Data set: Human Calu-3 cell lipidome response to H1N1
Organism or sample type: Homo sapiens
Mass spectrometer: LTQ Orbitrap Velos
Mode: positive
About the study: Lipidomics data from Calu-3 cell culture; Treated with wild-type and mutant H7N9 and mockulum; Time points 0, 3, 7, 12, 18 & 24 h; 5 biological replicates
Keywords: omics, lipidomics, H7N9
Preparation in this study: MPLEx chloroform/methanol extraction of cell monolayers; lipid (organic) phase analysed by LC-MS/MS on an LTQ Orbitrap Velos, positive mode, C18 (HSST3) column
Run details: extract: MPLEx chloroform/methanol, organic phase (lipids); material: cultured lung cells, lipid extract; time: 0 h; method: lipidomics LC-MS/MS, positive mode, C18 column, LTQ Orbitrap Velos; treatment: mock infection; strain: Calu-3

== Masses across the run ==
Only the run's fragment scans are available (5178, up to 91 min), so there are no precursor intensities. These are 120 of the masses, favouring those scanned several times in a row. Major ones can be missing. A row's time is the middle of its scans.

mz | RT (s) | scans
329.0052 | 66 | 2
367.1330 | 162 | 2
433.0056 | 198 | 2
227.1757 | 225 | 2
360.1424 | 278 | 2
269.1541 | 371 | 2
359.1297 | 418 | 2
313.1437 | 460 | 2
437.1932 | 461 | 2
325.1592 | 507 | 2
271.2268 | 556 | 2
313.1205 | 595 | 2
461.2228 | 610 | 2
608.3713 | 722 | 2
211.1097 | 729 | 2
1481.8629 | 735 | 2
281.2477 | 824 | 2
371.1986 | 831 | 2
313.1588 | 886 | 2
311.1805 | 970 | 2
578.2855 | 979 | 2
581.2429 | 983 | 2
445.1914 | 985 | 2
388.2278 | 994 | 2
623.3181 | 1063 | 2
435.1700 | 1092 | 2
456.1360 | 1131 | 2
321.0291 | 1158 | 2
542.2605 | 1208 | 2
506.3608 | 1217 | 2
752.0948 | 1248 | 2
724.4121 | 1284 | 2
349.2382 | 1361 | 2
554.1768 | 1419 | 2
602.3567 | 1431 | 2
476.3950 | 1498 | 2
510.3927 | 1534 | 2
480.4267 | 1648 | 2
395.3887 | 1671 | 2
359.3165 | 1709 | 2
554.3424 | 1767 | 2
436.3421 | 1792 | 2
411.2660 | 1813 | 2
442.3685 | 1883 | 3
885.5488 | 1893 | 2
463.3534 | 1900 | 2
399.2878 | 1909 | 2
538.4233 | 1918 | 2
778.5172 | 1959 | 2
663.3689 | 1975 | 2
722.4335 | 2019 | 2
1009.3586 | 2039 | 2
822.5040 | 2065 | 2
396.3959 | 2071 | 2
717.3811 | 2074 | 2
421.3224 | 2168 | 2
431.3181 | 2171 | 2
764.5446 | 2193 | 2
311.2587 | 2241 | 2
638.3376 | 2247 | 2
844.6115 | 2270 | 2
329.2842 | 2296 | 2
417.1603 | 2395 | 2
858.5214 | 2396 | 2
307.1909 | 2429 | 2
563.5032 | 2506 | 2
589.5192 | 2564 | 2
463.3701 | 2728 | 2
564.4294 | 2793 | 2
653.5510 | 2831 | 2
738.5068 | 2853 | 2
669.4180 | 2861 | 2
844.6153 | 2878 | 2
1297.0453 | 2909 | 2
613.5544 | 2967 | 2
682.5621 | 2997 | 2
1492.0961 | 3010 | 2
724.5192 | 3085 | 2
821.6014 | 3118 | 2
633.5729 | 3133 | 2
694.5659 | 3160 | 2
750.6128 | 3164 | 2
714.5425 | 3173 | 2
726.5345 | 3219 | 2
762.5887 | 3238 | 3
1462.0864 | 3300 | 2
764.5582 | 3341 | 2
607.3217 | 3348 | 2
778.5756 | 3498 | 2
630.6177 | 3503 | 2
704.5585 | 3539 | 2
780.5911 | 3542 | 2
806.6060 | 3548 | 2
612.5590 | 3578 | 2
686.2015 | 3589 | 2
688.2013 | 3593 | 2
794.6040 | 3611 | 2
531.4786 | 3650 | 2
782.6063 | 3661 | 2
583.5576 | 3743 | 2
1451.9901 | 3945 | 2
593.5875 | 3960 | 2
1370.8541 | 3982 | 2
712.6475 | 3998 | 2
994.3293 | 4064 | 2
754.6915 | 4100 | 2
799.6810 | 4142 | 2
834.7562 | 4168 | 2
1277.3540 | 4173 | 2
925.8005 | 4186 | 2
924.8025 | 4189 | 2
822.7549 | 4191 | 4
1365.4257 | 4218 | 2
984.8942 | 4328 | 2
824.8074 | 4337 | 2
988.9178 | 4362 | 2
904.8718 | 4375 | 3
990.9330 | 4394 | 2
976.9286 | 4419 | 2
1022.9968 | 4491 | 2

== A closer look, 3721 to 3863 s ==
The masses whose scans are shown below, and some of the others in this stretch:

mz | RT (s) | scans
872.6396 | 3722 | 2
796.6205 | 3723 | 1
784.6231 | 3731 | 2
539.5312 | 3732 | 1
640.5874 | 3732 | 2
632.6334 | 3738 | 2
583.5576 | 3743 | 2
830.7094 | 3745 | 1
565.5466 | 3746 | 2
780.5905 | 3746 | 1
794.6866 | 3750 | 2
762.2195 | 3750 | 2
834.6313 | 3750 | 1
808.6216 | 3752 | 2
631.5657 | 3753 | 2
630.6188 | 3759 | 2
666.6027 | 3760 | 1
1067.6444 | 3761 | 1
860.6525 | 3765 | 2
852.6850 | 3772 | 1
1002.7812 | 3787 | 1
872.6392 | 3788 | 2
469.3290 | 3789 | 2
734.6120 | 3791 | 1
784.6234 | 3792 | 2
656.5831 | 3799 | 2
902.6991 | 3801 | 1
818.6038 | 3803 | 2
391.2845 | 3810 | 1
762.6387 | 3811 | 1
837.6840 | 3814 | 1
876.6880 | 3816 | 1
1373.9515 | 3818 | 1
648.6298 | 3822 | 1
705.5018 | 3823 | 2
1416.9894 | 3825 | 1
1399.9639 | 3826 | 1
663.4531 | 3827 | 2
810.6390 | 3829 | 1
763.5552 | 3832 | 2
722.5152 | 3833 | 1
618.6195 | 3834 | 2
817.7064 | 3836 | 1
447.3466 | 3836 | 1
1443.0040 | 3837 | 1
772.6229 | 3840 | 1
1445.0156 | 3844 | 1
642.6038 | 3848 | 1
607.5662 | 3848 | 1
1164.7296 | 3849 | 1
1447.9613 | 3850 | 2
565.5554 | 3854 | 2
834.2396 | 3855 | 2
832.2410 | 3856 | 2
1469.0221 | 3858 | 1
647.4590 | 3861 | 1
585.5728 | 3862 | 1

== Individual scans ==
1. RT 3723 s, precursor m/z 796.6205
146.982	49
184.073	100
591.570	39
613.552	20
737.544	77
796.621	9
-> Tentative composition C44H88NNaO7P+. Class: Glycerophospholipids.
Peaks: 796.621 C44H88NNaO7P+ precursor; 737.544 C41H79NaO7P+ loss of C3H9N; 613.552 C39H74NaO3+; 146.982 C2H5NaO4P+

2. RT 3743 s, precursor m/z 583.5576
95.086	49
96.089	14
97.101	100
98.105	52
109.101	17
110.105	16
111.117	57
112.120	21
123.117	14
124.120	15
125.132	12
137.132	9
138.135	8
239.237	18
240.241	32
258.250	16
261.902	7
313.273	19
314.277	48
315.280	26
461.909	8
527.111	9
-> Small ions: 125.132 C9H17+, 123.117 C9H15+, 111.117 C8H15+, 109.101 C8H13+, 97.101 C7H13+, 95.086 C7H11+. No formula scored well. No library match.

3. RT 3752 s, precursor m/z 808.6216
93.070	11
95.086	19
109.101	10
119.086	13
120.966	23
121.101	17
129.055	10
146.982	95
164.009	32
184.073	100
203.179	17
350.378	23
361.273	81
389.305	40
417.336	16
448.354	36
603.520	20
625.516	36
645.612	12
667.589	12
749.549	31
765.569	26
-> Composition C47H87NO7P+; not identified further. Class: Glycerophospholipids.
Peaks: 765.569 C44H80NO7P+•; 749.549 C44H78O7P+ loss of C3H9N; 625.516 C34H74O7P+; 448.354 C24H51NO4P+; 417.336 C27H45O3+; 389.305 C25H41O3+; 361.273 C23H37O3+; 350.378 C24H48N+; 203.179 C15H23+; 184.073 C5H15NO4P+; 129.055 C6H9O3+; 121.101 C9H13+; 119.086 C9H11+; 109.101 C8H13+; 95.086 C7H11+; 93.070 C7H9+

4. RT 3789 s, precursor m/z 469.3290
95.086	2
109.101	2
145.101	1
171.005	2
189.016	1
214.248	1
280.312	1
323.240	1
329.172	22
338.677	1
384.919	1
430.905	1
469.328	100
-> Tentative composition C28H46NaO4+.
Peaks: 469.328 C28H46NaO4+ precursor; 329.172 C18H26NaO4+; 189.016 C8H6NaO4+; 145.101 C11H13+; 109.101 C8H13+; 95.086 C7H11+
Ranked candidates for C28H46O4 [M+Na]+: bis(3-ethyl-2-methylheptan-2-yl) benzene-1,2-dicarboxylate, CCCCC(CC)C(C)(C)OC(=O)c1ccccc1C(=O)OC(C)(C)C(CC)CCCC 13%; Didecyl phthalate, CCCCCCCCCCOC(=O)c1ccccc1C(=O)OCCCCCCCCCC 5%; bis(2-propylheptyl) benzene-1,2-dicarboxylate, CCCCCC(CCC)COC(=O)c1ccccc1C(=O)OCC(CCC)CCCCC 4%; bis(5-methyl-2-propan-2-ylhexyl) benzene-1,2-dicarboxylate, CC(C)CCC(COC(=O)c1ccccc1C(=O)OCC(CCC(C)C)C(C)C)C(C)C 3%; none of these 75%

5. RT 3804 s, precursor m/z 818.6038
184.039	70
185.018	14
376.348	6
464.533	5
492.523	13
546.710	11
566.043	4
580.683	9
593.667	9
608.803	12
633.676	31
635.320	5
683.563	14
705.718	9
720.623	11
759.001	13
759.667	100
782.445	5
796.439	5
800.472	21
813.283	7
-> Tentative composition C48H85NO7P+. This scan alone may not settle the call.

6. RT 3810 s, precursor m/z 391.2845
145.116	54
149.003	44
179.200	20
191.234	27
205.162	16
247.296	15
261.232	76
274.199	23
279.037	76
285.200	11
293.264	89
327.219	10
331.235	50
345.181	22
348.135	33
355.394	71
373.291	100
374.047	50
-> Tentative composition C24H39O4+. This scan alone may not settle the call.

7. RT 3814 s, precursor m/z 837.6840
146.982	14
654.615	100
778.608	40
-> Likely the lipid SM 42:1;O2 (C47H95N2O6P, [M+Na]+).
Peaks: 778.608 C44H86NNaO6P+ loss of C3H9N; 654.615 C42H81NNaO2+; 146.982 C2H5NaO4P+

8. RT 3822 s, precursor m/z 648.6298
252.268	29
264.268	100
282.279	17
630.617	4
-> Fragments are those of a ceramide. Mass fits Cer 18:1;O2/24:1, C42H81NO3, as [M+H]+.
Peaks: 630.617 C42H80NO2+ loss of H2O; 282.279 C18H36NO+; 264.268 C18H34N+; 252.268 C17H34N+

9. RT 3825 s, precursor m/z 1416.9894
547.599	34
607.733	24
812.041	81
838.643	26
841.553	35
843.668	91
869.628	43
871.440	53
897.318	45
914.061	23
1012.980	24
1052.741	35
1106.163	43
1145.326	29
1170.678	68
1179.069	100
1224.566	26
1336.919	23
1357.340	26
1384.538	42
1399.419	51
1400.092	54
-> Tentative composition C77H144NO17P2+. This scan alone may not settle the call. Some main peaks are unassigned, so the spectrum may be mixed.

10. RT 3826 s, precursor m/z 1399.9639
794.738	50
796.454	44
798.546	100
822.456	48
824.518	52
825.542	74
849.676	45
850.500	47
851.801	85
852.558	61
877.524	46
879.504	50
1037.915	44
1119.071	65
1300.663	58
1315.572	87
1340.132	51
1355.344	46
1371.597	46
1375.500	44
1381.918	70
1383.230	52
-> Tentative composition C77H141O17P2+. This ion alone may not settle the call. Some main peaks are unassigned, so the spectrum may be mixed.

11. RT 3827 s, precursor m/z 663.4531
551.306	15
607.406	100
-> Composition C42H64O4P+; not identified further. This scan alone may not settle the call.

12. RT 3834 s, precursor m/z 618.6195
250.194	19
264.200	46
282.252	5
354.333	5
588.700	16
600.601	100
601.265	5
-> Composition C41H80NO2+; not identified further. This scan alone may not settle the call.

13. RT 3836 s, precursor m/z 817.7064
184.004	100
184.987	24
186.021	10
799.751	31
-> Tentative composition C47H96N2O6P+. What was isolated is the M+2 isotope of that ion.

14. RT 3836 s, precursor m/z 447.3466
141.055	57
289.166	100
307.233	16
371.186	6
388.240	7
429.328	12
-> Tentative composition C28H47O4+. This ion alone may not settle the call. Some main peaks are unassigned, so the spectrum may be mixed.

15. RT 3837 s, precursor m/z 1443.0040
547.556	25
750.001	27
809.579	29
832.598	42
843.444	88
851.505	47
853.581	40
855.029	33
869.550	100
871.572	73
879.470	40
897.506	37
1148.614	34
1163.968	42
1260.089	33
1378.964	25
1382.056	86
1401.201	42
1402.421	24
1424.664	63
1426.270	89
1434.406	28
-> Tentative composition C79H146NO17P2+. This scan alone may not settle the call. Some main peaks are unassigned, so the spectrum may be mixed.

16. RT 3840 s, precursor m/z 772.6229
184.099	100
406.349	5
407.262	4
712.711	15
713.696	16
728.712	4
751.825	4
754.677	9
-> Tentative composition C44H87NO7P+. This scan alone may not settle the call. Some main peaks are unassigned, so the spectrum may be mixed.

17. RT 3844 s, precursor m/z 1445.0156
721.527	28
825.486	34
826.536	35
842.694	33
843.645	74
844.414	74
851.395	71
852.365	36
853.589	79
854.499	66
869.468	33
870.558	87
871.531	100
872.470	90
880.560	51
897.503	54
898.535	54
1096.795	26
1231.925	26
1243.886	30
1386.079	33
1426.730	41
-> Tentative composition C79H146NO17P2+. What was isolated is the M+2 isotope of that ion.

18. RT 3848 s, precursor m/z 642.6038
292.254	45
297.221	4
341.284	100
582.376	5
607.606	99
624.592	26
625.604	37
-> Likely the lipid Cer 39:0;O4 (C39H79NO5, [M+H]+).

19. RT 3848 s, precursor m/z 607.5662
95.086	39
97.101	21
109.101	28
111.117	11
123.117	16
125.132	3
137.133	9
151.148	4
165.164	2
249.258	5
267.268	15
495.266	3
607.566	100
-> Composition C39H75O4+; not identified further. Class: Glycerolipids.
Peaks: 607.566 C39H75O4+ precursor; 267.268 C18H35O+; 249.258 C18H33+; 165.164 C12H21+; 151.148 C11H19+; 137.133 C10H17+; 125.132 C9H17+; 123.117 C9H15+; 111.117 C8H15+; 109.101 C8H13+; 97.101 C7H13+; 95.086 C7H11+

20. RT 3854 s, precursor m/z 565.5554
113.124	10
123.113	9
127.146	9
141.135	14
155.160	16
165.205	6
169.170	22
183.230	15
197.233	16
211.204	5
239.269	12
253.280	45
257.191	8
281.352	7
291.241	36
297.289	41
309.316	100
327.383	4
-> Tentative composition C37H73O3+.

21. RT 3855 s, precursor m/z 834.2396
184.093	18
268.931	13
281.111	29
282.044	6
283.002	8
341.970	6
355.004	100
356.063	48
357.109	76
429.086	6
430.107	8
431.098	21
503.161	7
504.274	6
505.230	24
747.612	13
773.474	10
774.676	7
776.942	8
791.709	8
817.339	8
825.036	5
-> Likely siloxane background ion. This scan alone may not settle the call.

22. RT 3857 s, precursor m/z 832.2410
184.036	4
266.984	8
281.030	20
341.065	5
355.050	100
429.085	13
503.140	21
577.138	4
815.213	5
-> Likely siloxane background ion. This scan alone may not settle the call.

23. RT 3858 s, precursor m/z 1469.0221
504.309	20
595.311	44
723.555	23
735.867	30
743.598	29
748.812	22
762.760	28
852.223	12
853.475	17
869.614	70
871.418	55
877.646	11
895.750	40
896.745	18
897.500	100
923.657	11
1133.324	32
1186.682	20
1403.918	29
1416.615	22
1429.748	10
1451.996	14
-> Tentative composition C81H148NO17P2+. Some main peaks are unassigned, so the spectrum may be mixed.

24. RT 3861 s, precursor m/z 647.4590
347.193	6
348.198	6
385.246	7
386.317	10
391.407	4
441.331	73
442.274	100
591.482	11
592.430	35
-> Composition C42H64O3P+; not identified further. This scan alone may not settle the call.

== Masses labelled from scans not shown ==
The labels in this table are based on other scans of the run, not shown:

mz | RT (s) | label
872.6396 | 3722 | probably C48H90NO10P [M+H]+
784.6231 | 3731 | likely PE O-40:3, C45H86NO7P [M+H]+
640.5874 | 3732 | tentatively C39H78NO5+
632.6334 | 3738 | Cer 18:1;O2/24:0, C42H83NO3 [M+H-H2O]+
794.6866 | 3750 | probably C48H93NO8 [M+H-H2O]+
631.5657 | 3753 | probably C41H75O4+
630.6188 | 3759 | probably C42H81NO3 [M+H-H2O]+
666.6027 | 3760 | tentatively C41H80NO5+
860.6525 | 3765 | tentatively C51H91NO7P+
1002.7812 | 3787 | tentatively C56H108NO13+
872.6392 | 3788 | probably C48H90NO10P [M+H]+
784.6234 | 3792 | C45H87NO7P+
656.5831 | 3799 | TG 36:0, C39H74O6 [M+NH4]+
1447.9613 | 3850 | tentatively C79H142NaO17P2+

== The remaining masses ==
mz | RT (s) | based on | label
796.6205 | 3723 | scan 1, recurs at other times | tentatively C44H88NNaO7P+ (perhaps background, or a peak's tail)
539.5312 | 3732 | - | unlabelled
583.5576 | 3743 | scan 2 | unlabelled
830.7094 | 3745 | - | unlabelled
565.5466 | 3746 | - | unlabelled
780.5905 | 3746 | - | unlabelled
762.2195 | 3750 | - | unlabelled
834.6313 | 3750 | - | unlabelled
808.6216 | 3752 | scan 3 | C47H87NO7P+
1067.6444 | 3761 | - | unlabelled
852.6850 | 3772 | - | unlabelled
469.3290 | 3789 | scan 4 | tentatively C28H46NaO4+
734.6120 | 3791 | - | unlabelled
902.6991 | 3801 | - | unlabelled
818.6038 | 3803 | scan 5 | tentatively C48H85NO7P+
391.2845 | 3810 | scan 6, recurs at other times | tentatively C24H39O4+ (perhaps background, or a peak's tail)
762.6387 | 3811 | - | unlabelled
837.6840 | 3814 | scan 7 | likely SM 42:1;O2, C47H95N2O6P [M+Na]+
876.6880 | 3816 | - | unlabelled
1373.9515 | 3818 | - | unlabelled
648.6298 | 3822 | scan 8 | Cer 18:1;O2/24:1, C42H81NO3 [M+H]+
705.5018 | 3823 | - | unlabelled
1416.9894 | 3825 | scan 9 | tentatively C77H144NO17P2+ (the spectrum may be mixed)
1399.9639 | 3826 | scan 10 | tentatively C77H141O17P2+ (the spectrum may be mixed)
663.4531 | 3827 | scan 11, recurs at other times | probably C42H64O4P+ (perhaps background, or a peak's tail)
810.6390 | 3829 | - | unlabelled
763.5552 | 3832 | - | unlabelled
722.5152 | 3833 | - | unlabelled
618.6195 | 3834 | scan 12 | probably C41H80NO2+
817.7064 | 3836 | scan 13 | perhaps an isotope peak of C47H96N2O6P+
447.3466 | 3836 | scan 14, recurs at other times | tentatively C28H47O4+ (the spectrum may be mixed) (perhaps background, or a peak's tail)
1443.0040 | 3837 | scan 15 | tentatively C79H146NO17P2+ (the spectrum may be mixed)
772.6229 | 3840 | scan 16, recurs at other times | tentatively C44H87NO7P+ (the spectrum may be mixed) (perhaps background, or a peak's tail)
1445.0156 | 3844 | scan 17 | perhaps an isotope peak of C79H146NO17P2+
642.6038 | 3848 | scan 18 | likely Cer 39:0;O4, C39H79NO5 [M+H]+
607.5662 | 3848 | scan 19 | C39H75O4+
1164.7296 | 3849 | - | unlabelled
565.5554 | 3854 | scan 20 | tentatively C37H73O3+
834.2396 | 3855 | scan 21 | probably a siloxane background ion
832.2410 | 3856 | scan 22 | probably a siloxane background ion
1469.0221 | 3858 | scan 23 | tentatively C81H148NO17P2+ (the spectrum may be mixed)
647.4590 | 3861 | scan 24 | probably C42H64O3P+
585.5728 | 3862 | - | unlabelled